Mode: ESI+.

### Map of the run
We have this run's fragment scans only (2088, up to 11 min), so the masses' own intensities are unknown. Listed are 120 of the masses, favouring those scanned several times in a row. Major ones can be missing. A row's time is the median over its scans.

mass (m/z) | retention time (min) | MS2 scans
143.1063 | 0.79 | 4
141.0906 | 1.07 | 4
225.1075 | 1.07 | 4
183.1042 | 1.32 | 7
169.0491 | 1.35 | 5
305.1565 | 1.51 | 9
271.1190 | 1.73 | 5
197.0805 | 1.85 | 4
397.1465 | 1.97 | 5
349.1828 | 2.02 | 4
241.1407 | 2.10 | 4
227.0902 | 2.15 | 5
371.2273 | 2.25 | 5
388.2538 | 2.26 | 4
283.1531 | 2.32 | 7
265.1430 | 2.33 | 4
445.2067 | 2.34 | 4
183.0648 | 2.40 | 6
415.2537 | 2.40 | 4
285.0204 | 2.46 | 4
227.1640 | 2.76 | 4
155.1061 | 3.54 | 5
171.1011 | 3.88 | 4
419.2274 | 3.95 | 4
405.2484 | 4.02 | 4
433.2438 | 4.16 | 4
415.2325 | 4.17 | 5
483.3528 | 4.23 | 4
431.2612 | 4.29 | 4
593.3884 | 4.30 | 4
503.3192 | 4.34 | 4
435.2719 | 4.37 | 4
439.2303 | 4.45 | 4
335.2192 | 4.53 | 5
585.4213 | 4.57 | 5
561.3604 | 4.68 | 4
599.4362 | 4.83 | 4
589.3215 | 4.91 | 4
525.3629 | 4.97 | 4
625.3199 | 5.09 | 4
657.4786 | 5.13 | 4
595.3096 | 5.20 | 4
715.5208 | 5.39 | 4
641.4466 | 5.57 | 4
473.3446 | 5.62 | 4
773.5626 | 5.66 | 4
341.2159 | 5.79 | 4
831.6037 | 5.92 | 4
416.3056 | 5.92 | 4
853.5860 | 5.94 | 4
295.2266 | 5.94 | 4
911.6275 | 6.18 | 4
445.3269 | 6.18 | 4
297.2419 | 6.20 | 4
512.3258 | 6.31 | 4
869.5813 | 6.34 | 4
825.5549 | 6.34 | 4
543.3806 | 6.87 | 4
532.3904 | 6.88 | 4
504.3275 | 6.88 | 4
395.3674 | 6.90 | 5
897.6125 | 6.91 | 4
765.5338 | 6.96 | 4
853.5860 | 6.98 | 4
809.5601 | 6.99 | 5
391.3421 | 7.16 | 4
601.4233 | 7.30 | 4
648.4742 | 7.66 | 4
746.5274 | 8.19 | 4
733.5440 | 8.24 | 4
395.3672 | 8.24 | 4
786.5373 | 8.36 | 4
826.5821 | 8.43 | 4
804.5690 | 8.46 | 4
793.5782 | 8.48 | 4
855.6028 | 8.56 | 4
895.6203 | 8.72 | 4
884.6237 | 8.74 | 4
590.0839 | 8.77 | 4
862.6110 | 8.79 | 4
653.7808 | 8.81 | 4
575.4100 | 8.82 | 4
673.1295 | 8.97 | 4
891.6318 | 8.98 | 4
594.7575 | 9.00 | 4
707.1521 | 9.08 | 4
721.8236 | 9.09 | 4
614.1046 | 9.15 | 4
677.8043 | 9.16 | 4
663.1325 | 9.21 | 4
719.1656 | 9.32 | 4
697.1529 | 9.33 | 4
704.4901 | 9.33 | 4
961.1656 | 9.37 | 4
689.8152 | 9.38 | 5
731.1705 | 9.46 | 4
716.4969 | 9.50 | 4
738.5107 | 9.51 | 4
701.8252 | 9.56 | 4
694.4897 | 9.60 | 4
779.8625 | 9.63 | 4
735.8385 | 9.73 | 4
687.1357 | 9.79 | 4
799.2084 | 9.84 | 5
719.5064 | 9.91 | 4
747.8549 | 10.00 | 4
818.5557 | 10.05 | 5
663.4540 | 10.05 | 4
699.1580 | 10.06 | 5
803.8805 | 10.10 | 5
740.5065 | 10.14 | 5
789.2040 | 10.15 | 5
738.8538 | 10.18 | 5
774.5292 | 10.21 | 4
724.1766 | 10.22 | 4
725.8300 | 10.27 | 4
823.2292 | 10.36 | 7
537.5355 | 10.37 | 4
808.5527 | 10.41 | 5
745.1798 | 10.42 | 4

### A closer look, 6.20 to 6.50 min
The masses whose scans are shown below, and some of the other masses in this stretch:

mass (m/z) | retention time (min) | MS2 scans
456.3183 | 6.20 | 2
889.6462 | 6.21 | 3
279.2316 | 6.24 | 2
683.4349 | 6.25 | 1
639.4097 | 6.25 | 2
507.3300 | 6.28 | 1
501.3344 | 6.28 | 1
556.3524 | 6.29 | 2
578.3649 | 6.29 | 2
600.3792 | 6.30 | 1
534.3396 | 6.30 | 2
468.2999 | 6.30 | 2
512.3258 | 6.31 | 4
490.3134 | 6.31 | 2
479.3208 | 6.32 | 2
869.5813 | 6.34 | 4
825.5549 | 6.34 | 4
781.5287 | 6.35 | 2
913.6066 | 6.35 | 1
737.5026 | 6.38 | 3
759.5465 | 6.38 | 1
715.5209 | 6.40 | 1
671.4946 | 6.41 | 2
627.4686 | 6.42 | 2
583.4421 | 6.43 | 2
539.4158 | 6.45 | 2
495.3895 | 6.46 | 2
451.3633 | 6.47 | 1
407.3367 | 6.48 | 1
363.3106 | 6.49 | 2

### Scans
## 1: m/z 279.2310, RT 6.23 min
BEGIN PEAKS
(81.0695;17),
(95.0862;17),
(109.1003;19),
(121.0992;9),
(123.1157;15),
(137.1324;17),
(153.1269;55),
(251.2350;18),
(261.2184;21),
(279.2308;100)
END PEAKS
Tentatively the lipid FA 18:2;O (C18H32O3, [M+H-H2O]+). Confidence 0.56.
Peaks: m/z 81.0695 C6H9+; m/z 95.0862 C7H11+; m/z 109.1003 C8H13+; m/z 123.1157 C9H15+; m/z 137.1324 C10H17+; m/z 153.1269 C10H17O+; m/z 279.2308 C18H31O2+ precursor

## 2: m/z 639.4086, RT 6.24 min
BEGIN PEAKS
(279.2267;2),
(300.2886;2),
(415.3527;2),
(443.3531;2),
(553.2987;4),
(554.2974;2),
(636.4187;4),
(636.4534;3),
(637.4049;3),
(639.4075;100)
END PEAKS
Tentative composition C33H60NaO10+. A better scan would help confirm this.

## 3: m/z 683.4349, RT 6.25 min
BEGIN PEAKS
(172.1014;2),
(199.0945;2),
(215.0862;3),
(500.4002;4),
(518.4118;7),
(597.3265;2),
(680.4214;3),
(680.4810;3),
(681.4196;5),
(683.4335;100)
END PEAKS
Tentative composition C37H63O11+. A better scan would help confirm this.

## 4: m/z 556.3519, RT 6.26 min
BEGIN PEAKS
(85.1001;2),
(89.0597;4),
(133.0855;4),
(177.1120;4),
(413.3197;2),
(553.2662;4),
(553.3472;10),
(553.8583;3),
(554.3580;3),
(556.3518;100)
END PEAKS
Small ions: 133.0855 C6H13O3+, 89.0597 C4H9O2+. Possible markers: 133.0855 (polyethylene glycol unit), 89.0597 (polyethylene glycol unit).

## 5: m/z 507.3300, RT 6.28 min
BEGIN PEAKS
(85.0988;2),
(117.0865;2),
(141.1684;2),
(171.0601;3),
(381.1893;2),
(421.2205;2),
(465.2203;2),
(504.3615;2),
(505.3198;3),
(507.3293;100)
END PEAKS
Tentative composition C29H47O7+. A better scan would help confirm this.

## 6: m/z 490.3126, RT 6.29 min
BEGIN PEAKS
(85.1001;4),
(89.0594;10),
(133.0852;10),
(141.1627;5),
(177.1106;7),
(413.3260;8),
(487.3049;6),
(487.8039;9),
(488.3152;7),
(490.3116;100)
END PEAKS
Small ions: 89.0594 C4H9O2+. Possible markers: 89.0594 (polyethylene glycol unit).

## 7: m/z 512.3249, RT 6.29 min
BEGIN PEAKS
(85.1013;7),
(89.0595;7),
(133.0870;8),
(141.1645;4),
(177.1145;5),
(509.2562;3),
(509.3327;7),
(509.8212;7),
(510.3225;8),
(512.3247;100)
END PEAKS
Small ions: 89.0595 C4H9O2+, 85.1013 C6H13+. Possible markers: 89.0595 (polyethylene glycol unit).

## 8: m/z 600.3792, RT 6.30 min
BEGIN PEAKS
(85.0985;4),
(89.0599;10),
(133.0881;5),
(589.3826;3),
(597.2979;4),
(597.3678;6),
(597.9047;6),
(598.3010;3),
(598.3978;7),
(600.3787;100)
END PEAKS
Small ions: 89.0599 C4H9O2+. Possible markers: 89.0599 (polyethylene glycol unit).

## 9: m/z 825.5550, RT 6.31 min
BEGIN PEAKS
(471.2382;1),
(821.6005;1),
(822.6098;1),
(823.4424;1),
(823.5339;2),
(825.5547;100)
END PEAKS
Tentative composition C40H82NaO15+. Another ion of the same compound would help confirm this.

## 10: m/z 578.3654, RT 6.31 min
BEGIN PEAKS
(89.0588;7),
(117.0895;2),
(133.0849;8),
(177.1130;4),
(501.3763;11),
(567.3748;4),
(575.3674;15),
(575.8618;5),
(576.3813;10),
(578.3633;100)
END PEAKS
Small ions: 89.0588 C4H9O2+. Possible markers: 89.0588 (polyethylene glycol unit).

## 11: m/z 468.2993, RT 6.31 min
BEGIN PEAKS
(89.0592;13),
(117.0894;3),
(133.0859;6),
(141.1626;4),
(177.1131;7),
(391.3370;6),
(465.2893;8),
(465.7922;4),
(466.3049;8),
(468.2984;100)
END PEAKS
Small ions: 133.0859 C6H13O3+, 89.0592 C4H9O2+. Possible markers: 133.0859 (polyethylene glycol unit), 89.0592 (polyethylene glycol unit).

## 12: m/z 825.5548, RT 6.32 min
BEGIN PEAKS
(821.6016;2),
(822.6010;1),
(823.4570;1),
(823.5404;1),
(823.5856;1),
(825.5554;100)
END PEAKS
Tentative composition C40H82NaO15+. Another ion of the same compound would help confirm this.

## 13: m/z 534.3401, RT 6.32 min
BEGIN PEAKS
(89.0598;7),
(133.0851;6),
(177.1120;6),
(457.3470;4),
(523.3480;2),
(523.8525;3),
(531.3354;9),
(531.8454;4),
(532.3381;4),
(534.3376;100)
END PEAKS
Small ions: 89.0598 C4H9O2+. Possible markers: 89.0598 (polyethylene glycol unit).

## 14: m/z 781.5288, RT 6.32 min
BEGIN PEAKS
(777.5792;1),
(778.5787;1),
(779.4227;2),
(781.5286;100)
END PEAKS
Tentative composition C38H78NaO14+. Another ion of the same compound would help confirm this.

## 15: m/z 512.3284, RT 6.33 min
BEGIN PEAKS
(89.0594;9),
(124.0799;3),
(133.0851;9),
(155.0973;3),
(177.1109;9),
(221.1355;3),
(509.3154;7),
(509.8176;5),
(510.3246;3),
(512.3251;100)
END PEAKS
Small ions: 89.0594 C4H9O2+. Possible markers: 89.0594 (polyethylene glycol unit).

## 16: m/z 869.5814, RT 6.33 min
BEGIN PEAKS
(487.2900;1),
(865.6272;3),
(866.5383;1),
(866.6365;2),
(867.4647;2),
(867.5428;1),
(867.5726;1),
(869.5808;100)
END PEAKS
Tentative composition C42H86NaO16+. Another ion of the same compound would help confirm this.

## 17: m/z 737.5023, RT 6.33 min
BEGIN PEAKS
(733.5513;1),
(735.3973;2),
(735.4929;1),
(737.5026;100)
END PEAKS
Tentative composition C36H74NaO13+. Another ion of the same compound would help confirm this.

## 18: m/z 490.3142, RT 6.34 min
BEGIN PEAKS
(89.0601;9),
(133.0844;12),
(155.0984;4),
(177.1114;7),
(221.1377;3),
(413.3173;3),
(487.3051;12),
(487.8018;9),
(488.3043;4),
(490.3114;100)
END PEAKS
Small ions: 89.0601 C4H9O2+. Possible markers: 89.0601 (polyethylene glycol unit).

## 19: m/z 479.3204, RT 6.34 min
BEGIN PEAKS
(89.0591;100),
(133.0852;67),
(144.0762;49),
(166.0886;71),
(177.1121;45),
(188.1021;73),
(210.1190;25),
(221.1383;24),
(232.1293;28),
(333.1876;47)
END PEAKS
Small ions: 144.0762 C5H10N3O2+, 89.0591 C4H9O2+. Possible markers: 89.0591 (polyethylene glycol unit).

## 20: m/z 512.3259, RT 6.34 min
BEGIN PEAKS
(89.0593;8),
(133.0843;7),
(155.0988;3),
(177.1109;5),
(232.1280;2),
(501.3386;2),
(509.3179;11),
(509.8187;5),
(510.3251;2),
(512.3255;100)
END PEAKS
Small ions: 89.0593 C4H9O2+. Possible markers: 89.0593 (polyethylene glycol unit).

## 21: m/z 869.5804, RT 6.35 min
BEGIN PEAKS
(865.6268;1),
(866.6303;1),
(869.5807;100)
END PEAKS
Tentative composition C42H86NaO16+. Another ion of the same compound would help confirm this.

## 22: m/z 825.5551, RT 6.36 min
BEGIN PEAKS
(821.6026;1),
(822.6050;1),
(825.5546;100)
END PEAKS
Tentative composition C40H82NaO15+. Another ion of the same compound would help confirm this.

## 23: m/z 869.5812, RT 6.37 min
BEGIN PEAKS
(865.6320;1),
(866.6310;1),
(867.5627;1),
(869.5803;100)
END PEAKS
Tentative composition C42H86NaO16+. Another ion of the same compound would help confirm this.

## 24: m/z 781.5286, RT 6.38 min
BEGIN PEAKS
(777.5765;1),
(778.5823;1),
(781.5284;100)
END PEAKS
Tentative composition C38H78NaO14+. Another ion of the same compound would help confirm this.

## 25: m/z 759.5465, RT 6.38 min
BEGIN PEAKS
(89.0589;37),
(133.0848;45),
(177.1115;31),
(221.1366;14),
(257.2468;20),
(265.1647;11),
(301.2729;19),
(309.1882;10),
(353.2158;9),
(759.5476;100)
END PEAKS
Tentatively CCCCCCCCCCCCOCCOCCOCCOCCOCCOCCOCCOCCOCCOCCOCCOCCOCCO or a related isomer (C38H78O14, [M+H]+). Confidence 0.51.
Ranked candidates for C38H78O14 [M+H]+: CCCCCCCCCCCCOCCOCCOCCOCCOCCOCCOCCOCCOCCOCCOCCOCCOCCO, p=0.38; not listed, p=0.62
Peaks: m/z 89.0589 C4H9O2+; m/z 133.0848 C6H13O3+; m/z 177.1115 C8H17O4+; m/z 257.2468 C16H33O2+; m/z 265.1647 C12H25O6+; m/z 301.2729 C18H37O3+; m/z 353.2158 C16H33O8+; m/z 759.5476 C38H79O14+ precursor

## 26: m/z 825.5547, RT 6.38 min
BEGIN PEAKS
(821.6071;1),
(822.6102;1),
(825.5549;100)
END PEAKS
Tentative composition C40H82NaO15+. Another ion of the same compound would help confirm this.

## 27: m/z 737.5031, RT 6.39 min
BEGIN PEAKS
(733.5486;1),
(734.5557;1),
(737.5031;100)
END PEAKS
Tentative composition C36H74NaO13+. A better scan would help confirm this.

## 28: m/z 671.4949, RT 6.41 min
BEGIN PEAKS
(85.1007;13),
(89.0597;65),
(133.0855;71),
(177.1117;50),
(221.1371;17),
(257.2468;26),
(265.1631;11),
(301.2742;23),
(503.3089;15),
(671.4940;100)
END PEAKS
Ion C34H71O12+, likely [M+H]+ of C34H70O12; structure open. Confidence 0.96.
Ranked candidates for C34H70O12 [M+H]+: CCCCCCCCCCCCOCCOCCOCCOCCOCCOCCOCCOCCOCCOCCOCCO, p=0.45; not listed, p=0.55
Peaks: m/z 85.1007 C6H13+; m/z 89.0597 C4H9O2+; m/z 133.0855 C6H13O3+; m/z 177.1117 C8H17O4+; m/z 221.1371 C10H21O5+; m/z 257.2468 C16H33O2+; m/z 265.1631 C12H25O6+; m/z 301.2742 C18H37O3+; m/z 671.4940 C34H71O12+ precursor

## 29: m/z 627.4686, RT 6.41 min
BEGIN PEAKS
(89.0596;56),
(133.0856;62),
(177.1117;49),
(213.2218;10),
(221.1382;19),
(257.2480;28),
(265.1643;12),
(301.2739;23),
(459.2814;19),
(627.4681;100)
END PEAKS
Ion C32H67O11+, likely [M+H]+ of C32H66O11; structure open. Confidence 0.98.
Ranked candidates for C32H66O11 [M+H]+: CCCCCCCCCCCCOCCOCCOCCOCCOCCOCCOCCOCCOCCOCCO, p=0.46; not listed, p=0.54
Peaks: m/z 89.0596 C4H9O2+; m/z 133.0856 C6H13O3+; m/z 177.1117 C8H17O4+; m/z 213.2218 C14H29O+; m/z 221.1382 C10H21O5+; m/z 257.2480 C16H33O2+; m/z 265.1643 C12H25O6+; m/z 301.2739 C18H37O3+; m/z 627.4681 C32H67O11+ precursor

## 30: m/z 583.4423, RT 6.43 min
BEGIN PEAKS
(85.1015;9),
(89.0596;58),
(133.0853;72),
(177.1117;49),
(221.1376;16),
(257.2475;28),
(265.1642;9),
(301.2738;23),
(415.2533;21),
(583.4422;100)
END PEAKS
Tentatively Polidocanol, CCCCCCCCCCCCOCCOCCOCCOCCOCCOCCOCCOCCOCCO or a related isomer (C30H62O10, [M+H]+). Confidence 0.58.
Peaks: m/z 85.1015 C6H13+; m/z 89.0596 C4H9O2+; m/z 133.0853 C6H13O3+; m/z 177.1117 C8H17O4+; m/z 221.1376 C10H21O5+; m/z 257.2475 C16H33O2+; m/z 265.1642 C12H25O6+; m/z 301.2738 C18H37O3+; m/z 415.2533 C18H39O10+; m/z 583.4422 C30H63O10+ precursor

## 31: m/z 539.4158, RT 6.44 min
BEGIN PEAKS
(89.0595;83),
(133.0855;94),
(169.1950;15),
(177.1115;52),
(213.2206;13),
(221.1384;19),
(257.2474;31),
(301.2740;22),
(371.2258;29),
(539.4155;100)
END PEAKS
Tentatively Octaethylene glycol monododecyl ether, CCCCCCCCCCCCOCCOCCOCCOCCOCCOCCOCCOCCO or a related isomer (C28H58O9, [M+H]+). Confidence 0.51.
Peaks: m/z 89.0595 C4H9O2+; m/z 133.0855 C6H13O3+; m/z 169.1950 C12H25+; m/z 177.1115 C8H17O4+; m/z 213.2206 C14H29O+; m/z 221.1384 C10H21O5+; m/z 257.2474 C16H33O2+; m/z 301.2740 C18H37O3+; m/z 371.2258 C16H35O9+; m/z 539.4155 C28H59O9+ precursor

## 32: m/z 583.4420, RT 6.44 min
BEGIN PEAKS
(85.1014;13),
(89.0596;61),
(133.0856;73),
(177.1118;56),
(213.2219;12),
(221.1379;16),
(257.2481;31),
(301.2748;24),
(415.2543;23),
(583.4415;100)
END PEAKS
Tentatively Polidocanol, CCCCCCCCCCCCOCCOCCOCCOCCOCCOCCOCCOCCOCCO or a related isomer (C30H62O10, [M+H]+). Confidence 0.58.
Peaks: m/z 85.1014 C6H13+; m/z 89.0596 C4H9O2+; m/z 133.0856 C6H13O3+; m/z 177.1118 C8H17O4+; m/z 213.2219 C14H29O+; m/z 221.1379 C10H21O5+; m/z 257.2481 C16H33O2+; m/z 415.2543 C18H39O10+; m/z 583.4415 C30H63O10+ precursor

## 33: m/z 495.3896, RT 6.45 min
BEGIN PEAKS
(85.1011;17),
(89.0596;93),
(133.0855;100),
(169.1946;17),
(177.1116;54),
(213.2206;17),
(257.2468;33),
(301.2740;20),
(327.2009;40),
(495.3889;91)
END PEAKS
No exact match. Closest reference: Laureth-5, CCCCCCCCCCCCOCCOCCOCCOCCOCCO ([M+H]+ 407.3367), shifted by +88.0524 (+C4H8O2). That gives C26H54O8 ([M+H]+). Treat the relationship as a lead only.
Peaks: m/z 85.1011 C6H13+; m/z 89.0596 C4H9O2+; m/z 133.0855 C6H13O3+; m/z 169.1946 C12H25+; m/z 177.1116 C8H17O4+; m/z 257.2468 C16H33O2+; m/z 327.2009 C14H31O8+; m/z 495.3889 C26H55O8+ precursor

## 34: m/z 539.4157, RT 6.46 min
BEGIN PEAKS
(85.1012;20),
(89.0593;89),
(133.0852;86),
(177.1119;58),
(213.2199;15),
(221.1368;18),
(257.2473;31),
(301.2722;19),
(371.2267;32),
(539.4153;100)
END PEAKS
Tentatively Octaethylene glycol monododecyl ether, CCCCCCCCCCCCOCCOCCOCCOCCOCCOCCOCCOCCO or a related isomer (C28H58O9, [M+H]+). Confidence 0.51.
Peaks: m/z 85.1012 C6H13+; m/z 89.0593 C4H9O2+; m/z 133.0852 C6H13O3+; m/z 177.1119 C8H17O4+; m/z 213.2199 C14H29O+; m/z 257.2473 C16H33O2+; m/z 301.2722 C18H37O3+; m/z 371.2267 C16H35O9+; m/z 539.4153 C28H59O9+ precursor

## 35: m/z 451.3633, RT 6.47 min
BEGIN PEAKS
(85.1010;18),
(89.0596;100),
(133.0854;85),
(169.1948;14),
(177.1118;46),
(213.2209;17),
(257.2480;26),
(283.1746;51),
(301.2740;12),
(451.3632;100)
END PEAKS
Tentatively Hexaethylene glycol monododecyl ether, CCCCCCCCCCCCOCCOCCOCCOCCOCCOCCO or a related isomer (C24H50O7, [M+H]+). Confidence 0.55.
Peaks: m/z 85.1010 C6H13+; m/z 169.1948 C12H25+; m/z 213.2209 C14H29O+; m/z 257.2480 C16H33O2+; m/z 283.1746 C12H27O7+; m/z 301.2740 C18H37O3+; m/z 451.3632 C24H51O7+ precursor

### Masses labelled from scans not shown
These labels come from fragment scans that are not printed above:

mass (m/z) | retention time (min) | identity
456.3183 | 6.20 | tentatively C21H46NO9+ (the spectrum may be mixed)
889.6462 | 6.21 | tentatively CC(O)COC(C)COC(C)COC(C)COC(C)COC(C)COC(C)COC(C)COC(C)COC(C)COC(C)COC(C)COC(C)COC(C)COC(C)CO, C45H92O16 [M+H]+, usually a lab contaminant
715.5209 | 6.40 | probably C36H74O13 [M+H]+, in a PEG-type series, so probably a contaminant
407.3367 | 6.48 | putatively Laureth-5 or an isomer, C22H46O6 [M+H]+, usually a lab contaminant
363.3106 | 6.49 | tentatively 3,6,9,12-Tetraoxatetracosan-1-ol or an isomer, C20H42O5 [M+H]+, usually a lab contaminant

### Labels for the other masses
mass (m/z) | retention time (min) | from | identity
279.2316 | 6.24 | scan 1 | tentatively FA 18:2;O, C18H32O3 [M+H-H2O]+
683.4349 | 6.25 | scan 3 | tentatively C37H63O11+
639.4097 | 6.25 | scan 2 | tentatively C33H60NaO10+
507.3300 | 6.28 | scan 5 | tentatively C29H47O7+
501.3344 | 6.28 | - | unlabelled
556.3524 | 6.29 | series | probably a PEG-type polymer or detergent, one of a series with steps of C2H4O
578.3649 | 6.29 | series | probably a PEG-type polymer or detergent, one of a series with steps of C2H4O
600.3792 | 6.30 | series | probably a PEG-type polymer or detergent, one of a series with steps of C2H4O
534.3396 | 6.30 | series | probably a PEG-type polymer or detergent, one of a series with steps of C2H4O
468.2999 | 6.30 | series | probably a PEG-type polymer or detergent, one of a series with steps of C2H4O
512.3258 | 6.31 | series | probably a PEG-type polymer or detergent, one of a series with steps of C2H4O
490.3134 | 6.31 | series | probably a PEG-type polymer or detergent, one of a series with steps of C2H4O
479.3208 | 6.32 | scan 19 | unlabelled
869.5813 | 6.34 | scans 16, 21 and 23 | tentatively C42H86NaO16+, in a PEG-type series, so probably a contaminant
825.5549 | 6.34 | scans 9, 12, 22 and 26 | tentatively C40H82NaO15+, in a PEG-type series, so probably a contaminant
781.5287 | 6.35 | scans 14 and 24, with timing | probably [M+Na]+ of the molecule that gives 759.5465 (C38H78O14), usually a lab contaminant
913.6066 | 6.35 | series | probably a PEG-type polymer or detergent, one of a series with steps of C2H4O
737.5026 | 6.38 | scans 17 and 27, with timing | probably [M+Na]+ of the molecule that gives 715.5209 (C36H74O13), in a PEG-type series, so probably a contaminant
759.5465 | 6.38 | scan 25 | tentatively CCCCCCCCCCCCOCCOCCOCCOCCOCCOCCOCCOCCOCCOCCOCCOCCOCCO or an isomer, C38H78O14 [M+H]+, usually a lab contaminant
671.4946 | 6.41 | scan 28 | probably C34H70O12 [M+H]+, in a PEG-type series, so probably a contaminant
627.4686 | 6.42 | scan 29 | probably C32H66O11 [M+H]+, in a PEG-type series, so probably a contaminant
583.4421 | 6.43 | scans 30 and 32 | tentatively Polidocanol or an isomer, C30H62O10 [M+H]+, usually a lab contaminant
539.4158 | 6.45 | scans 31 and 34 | tentatively Octaethylene glycol monododecyl ether or an isomer, C28H58O9 [M+H]+, usually a lab contaminant
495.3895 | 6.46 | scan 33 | probably C26H54O8 [M+H]+, in a PEG-type series, so probably a contaminant
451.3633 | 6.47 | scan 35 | tentatively Hexaethylene glycol monododecyl ether or an isomer, C24H50O7 [M+H]+, usually a lab contaminant

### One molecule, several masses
- At 6.38 min, 2 masses probably come from one molecule, tentatively CCCCCCCCCCCCOCCOCCOCCOCCOCCOCCOCCOCCOCCOCCOCCOCCOCCO or an isomer (C38H78O14), usually a lab contaminant: 759.5465 [M+H]+ and 781.5287 [M+Na]+.
- At 6.40 min, 2 masses probably come from one molecule, C36H74O13, in a PEG-type series, so probably a contaminant: 715.5209 [M+H]+ and 737.5026 [M+Na]+.